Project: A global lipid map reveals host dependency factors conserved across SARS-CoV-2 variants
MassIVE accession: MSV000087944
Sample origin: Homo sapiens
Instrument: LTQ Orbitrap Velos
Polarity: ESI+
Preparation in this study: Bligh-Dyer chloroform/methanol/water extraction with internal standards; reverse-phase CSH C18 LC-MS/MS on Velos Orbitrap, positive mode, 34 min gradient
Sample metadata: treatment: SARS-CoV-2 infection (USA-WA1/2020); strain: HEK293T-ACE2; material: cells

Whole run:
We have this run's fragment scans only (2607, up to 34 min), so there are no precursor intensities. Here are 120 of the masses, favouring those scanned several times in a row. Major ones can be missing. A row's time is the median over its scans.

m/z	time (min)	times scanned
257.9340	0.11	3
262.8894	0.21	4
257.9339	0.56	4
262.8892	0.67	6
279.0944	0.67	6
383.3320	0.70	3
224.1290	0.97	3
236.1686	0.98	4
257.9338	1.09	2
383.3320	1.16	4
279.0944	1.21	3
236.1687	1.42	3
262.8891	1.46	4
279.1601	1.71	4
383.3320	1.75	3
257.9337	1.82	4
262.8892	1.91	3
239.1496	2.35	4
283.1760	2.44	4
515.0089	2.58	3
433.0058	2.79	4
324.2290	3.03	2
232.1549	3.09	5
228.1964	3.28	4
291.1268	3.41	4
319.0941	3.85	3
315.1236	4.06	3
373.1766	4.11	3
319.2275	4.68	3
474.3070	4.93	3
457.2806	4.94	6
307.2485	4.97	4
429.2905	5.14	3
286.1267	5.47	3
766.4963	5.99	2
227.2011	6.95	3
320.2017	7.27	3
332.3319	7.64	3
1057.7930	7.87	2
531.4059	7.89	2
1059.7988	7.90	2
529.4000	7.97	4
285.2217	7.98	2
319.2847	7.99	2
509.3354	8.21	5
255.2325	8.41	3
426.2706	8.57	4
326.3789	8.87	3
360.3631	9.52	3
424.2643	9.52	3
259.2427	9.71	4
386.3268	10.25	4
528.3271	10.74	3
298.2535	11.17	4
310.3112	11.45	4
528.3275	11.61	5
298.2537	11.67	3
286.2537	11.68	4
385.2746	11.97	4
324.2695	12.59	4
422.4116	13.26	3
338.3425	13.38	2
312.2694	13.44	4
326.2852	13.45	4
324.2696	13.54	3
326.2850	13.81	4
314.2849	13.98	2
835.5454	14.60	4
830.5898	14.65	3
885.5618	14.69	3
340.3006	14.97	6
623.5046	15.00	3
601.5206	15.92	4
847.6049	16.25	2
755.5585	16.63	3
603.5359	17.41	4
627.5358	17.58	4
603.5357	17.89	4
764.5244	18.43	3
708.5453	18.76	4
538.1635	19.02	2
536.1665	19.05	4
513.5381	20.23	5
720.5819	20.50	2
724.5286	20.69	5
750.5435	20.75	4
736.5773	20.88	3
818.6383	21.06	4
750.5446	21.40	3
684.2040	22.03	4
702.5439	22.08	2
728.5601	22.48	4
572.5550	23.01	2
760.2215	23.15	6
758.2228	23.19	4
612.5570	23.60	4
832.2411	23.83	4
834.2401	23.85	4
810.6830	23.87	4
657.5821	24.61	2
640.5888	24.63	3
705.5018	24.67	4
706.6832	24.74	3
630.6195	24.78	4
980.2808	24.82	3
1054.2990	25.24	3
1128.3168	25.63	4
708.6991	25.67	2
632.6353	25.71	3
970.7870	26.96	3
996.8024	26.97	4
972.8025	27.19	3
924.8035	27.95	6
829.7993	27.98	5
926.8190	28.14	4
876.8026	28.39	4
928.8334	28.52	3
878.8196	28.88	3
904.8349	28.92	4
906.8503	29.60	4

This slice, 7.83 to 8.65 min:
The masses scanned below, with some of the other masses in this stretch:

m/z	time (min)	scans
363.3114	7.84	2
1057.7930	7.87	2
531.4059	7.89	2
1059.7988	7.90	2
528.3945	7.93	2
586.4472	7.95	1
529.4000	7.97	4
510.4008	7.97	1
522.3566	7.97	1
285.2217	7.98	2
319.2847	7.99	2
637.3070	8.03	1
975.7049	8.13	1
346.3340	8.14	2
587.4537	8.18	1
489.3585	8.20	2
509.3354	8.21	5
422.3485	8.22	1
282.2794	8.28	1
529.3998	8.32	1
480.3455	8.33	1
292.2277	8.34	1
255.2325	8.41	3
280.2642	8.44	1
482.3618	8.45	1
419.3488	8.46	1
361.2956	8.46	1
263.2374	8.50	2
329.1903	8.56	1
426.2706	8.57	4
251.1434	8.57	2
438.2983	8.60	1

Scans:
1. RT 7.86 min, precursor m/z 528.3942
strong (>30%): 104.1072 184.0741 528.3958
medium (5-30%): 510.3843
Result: Losses from the precursor: H2O to 510.3843. Fragments with one fitting formula: 104.1072 C5H14NO+. No formula scored well. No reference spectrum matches.

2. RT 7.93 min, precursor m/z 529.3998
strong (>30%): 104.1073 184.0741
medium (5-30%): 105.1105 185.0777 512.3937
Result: Fragments with one fitting formula: 104.1073 C5H14NO+. Tentative formulas, best first: C32H53N2O4+ 0.38; C25H58N2O7P+ 0.28. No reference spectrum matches.

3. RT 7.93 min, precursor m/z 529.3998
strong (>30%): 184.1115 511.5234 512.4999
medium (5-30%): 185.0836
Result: Ion formula probably C32H53N2O4+. A better scan would help confirm this. Some main peaks are unassigned, so the spectrum may be mixed.

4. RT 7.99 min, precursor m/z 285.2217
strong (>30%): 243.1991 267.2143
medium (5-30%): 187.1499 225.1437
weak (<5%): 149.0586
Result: The ion is C20H29O+. A better scan would help confirm this. Some main peaks are unassigned, so the spectrum may be mixed.

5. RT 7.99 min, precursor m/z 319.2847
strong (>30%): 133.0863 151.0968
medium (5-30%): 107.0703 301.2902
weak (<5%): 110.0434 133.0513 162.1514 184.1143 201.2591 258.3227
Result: C18H39O4+; most likely C18H38O4 as [M+H]+. No structure assigned. (p = 0.97). Class: Organooxygen compounds.
Peaks:
- m/z 107.0703 C4H11O3+
- m/z 151.0968 C6H15O4+

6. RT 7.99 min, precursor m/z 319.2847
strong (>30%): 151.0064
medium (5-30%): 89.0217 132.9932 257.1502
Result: The ion is C18H39O4+. A better scan would help confirm this. Some main peaks are unassigned, so the spectrum may be mixed.

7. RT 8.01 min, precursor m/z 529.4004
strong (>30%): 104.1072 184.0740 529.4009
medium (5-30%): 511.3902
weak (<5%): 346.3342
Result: Losses from the precursor: H2O to 511.3902. Tentative formulas, best first: C32H53N2O4+ 0.81; C25H58N2O7P+ 0.17. If right, neutral C32H52N2O4, [M+H]+. Under C32H53N2O4+: peaks explained: 511.3902 C32H51N2O3+, 104.1072 C5H14NO+. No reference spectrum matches.

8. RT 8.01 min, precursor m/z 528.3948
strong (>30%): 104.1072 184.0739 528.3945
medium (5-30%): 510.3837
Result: Losses from the precursor: H2O to 510.3837. Fragments with one fitting formula: 104.1072 C5H14NO+. No formula scored well. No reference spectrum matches.

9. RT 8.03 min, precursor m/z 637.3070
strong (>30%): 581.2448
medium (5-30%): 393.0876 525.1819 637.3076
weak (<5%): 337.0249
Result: Losses from the precursor: C4H8 to 581.2448. Tentative formulas, best first: C29H49O15+ 0.73. If right, neutral C29H48O15, [M+H]+. Under C29H49O15+: assigned ions: 581.2448 C25H41O15+, 525.1819 C21H33O15+, 393.0876 C11H21O15+. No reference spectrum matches.

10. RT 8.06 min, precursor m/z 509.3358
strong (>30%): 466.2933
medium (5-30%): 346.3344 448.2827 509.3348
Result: Tentative formulas, best first: C24H50N2O7P+ 0.29. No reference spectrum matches.

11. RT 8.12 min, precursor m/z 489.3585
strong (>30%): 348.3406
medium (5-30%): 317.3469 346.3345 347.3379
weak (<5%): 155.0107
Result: The ion is C30H49O5+. A better scan would help confirm this. (p = 0.90).
Structure candidates for C30H48O5 [M+H]+, most likely first:
- bayogenin, CC1(C)CCC2(C(=O)O)CCC3(C)C(=CCC4C5(C)CC(O)C(O)C(C)(CO)C5CCC43C)C2C1: 0.11
- not listed: 0.89

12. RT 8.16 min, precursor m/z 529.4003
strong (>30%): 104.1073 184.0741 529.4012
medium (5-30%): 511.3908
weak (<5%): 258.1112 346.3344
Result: Tentative formulas, best first: C32H53N2O4+ 0.80. If right, neutral C32H52N2O4, [M+H]+. Under C32H53N2O4+: peaks explained: 511.3908 C32H51N2O3+, 104.1073 C5H14NO+. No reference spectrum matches.

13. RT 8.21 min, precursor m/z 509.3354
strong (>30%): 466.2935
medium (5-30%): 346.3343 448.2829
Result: Tentative formulas, best first: C24H50N2O7P+ 0.13. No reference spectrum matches.

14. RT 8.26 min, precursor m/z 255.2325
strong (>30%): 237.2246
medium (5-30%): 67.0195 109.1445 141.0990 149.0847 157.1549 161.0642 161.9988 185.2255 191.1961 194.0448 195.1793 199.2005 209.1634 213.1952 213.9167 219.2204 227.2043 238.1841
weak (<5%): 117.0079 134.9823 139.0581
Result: C16H31O2+; most likely C16H30O2 as [M+H]+. No structure assigned. Some main peaks are unassigned, so the spectrum may be mixed.

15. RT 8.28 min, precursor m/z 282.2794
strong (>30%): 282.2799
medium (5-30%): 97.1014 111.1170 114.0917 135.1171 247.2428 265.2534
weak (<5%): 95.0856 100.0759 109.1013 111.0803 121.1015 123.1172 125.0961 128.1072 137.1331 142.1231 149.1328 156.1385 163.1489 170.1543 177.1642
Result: Tentatively the lipid FA 18:1 amide (C18H35NO, [M+H]+). (p = 0.61).
Peaks:
- m/z 95.0856 C7H11+
- m/z 97.1014 C7H13+
- m/z 100.0759 C5H10NO+
- m/z 109.1013 C8H13+
- m/z 111.0803 C7H11O+
- m/z 111.1170 C8H15+
- m/z 114.0917 C6H12NO+
- m/z 121.1015 C9H13+
- m/z 123.1172 C9H15+
- m/z 125.0961 C8H13O+
- m/z 128.1072 C7H14NO+
- m/z 135.1171 C10H15+
- m/z 137.1331 C10H17+
- m/z 142.1231 C8H16NO+
- m/z 149.1328 C11H17+
- m/z 156.1385 C9H18NO+
- m/z 170.1543 C10H20NO+
- m/z 247.2428 C18H31+ loss of H2O + NH3
- m/z 265.2534 C18H33O+ loss of NH3
- m/z 282.2799 C18H36NO+ precursor

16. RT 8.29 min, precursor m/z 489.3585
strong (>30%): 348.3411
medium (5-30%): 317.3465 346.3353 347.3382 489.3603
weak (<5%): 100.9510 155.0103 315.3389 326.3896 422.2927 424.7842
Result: The ion is C30H49O5+. A better scan would help confirm this.

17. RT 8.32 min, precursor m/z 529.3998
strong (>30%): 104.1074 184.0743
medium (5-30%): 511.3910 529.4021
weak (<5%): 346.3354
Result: Fragments with one fitting formula: 104.1074 C5H14NO+. Tentative formulas, best first: C25H58N2O7P+ 0.17. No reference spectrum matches.

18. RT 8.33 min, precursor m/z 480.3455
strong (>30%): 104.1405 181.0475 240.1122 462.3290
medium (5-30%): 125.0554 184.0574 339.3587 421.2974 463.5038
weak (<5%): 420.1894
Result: Ion formula probably C24H51NO6P+. A better scan would help confirm this.

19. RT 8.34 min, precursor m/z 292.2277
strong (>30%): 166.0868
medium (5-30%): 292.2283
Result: C18H30NO2+; most likely C18H29NO2 as [M+H]+. No structure assigned. A better scan would help confirm this. (p = 0.73).
Peaks:
- m/z 166.0868 C9H12NO2+
- m/z 292.2283 C18H30NO2+ precursor

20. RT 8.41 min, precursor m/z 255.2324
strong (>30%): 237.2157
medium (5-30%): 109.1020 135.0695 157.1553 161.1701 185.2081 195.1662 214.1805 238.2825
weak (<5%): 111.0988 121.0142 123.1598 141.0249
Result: Ion formula probably C16H31O2+. Some main peaks are unassigned, so the spectrum may be mixed.

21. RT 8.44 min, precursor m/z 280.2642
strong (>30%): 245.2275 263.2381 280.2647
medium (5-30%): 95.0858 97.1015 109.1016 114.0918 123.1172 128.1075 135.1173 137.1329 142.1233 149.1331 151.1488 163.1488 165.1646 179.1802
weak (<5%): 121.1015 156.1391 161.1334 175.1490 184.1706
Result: Probably FA 18:2 amide, C18H33NO, as [M+H]+. (p = 0.73).
Peaks:
- m/z 95.0858 C7H11+
- m/z 97.1015 C7H13+
- m/z 109.1016 C8H13+
- m/z 114.0918 C6H12NO+
- m/z 121.1015 C9H13+
- m/z 123.1172 C9H15+
- m/z 128.1075 C7H14NO+
- m/z 135.1173 C10H15+
- m/z 137.1329 C10H17+
- m/z 142.1233 C8H16NO+
- m/z 149.1331 C11H17+
- m/z 151.1488 C11H19+
- m/z 156.1391 C9H18NO+
- m/z 163.1488 C12H19+
- m/z 165.1646 C12H21+
- m/z 179.1802 C13H23+
- m/z 184.1706 C11H22NO+ loss of C7H12
- m/z 245.2275 C18H29+ loss of H2O + NH3
- m/z 263.2381 C18H31O+ loss of NH3
- m/z 280.2647 C18H34NO+ precursor

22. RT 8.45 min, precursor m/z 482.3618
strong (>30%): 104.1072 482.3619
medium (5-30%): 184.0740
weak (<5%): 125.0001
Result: Probably LPC O-16:0, C24H52NO6P, as [M+H]+. (p = 0.84).
Peaks:
- m/z 104.1072 C5H14NO+
- m/z 184.0740 C5H15NO4P+
- m/z 482.3619 C24H53NO6P+ precursor

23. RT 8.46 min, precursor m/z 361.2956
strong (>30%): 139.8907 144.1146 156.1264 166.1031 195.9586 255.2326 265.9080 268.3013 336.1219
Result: Ion formula probably C20H41O5+.

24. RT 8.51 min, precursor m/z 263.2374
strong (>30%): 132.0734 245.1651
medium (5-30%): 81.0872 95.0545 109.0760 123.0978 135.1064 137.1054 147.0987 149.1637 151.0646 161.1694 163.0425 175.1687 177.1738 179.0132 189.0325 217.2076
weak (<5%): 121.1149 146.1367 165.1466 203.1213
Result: Comes out with scan 21, and the two masses fit one molecule, C18H33NO, as [M+H]+ there and [M+H-NH3]+ here. That would make the ion C18H31O+.

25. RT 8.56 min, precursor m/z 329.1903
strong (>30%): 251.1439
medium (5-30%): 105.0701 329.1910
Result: Ion formula probably C24H25O+. (p = 0.72).
Peaks:
- m/z 105.0701 C8H9+
- m/z 251.1439 C18H19O+ loss of C6H6
- m/z 329.1910 C24H25O+ precursor

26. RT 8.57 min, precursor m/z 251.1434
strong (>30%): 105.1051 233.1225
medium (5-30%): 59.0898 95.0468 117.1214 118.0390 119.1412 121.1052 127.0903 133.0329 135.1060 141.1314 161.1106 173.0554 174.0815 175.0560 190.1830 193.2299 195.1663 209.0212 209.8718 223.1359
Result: The ion is C18H19O+. A better scan would help confirm this. Some main peaks are unassigned, so the spectrum may be mixed.

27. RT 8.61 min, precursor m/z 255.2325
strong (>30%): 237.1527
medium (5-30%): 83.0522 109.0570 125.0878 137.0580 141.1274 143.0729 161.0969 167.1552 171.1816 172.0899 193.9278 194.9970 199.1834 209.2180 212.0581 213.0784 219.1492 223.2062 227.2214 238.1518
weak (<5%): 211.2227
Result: The ion is C16H31O2+. A better scan would help confirm this. Some main peaks are unassigned, so the spectrum may be mixed.

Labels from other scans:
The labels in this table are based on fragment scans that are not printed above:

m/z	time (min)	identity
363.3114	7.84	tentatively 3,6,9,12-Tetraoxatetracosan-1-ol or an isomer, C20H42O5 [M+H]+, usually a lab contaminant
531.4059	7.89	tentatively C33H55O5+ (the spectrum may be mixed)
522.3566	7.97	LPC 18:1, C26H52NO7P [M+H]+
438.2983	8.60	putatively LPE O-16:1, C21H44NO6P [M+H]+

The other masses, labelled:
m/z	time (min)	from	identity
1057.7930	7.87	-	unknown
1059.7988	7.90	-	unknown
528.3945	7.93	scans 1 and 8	unknown
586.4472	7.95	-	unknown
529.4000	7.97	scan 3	tentatively C32H53N2O4+ (the spectrum may be mixed)
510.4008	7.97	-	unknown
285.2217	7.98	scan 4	probably C20H29O+ (the spectrum may be mixed)
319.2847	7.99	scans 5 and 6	probably C18H38O4 [M+H]+
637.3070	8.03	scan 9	unknown
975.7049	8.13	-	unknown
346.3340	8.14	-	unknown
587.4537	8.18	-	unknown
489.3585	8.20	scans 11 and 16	probably C30H49O5+
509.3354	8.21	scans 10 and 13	unknown
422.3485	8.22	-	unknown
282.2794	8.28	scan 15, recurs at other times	tentatively FA 18:1 amide, C18H35NO [M+H]+, usually a lab contaminant (perhaps background, or a peak's tail)
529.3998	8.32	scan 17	unknown
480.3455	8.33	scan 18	tentatively C24H51NO6P+
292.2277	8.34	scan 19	probably C18H29NO2 [M+H]+
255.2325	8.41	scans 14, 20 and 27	probably C16H30O2 [M+H]+ (the spectrum may be mixed)
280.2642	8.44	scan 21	likely FA 18:2 amide, C18H33NO [M+H]+
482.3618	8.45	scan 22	likely LPC O-16:0, C24H52NO6P [M+H]+
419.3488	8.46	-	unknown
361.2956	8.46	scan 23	tentatively C20H41O5+
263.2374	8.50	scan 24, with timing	probably [M+H-NH3]+ of the molecule that gives 280.2642 (likely FA 18:2 amide)
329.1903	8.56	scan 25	tentatively C24H25O+
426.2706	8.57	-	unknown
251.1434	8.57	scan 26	probably C18H19O+ (the spectrum may be mixed)

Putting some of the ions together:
- At 8.44 min, 2 masses probably come from one molecule, likely FA 18:2 amide (C18H33NO): 280.2642 [M+H]+ and 263.2374 [M+H-NH3]+.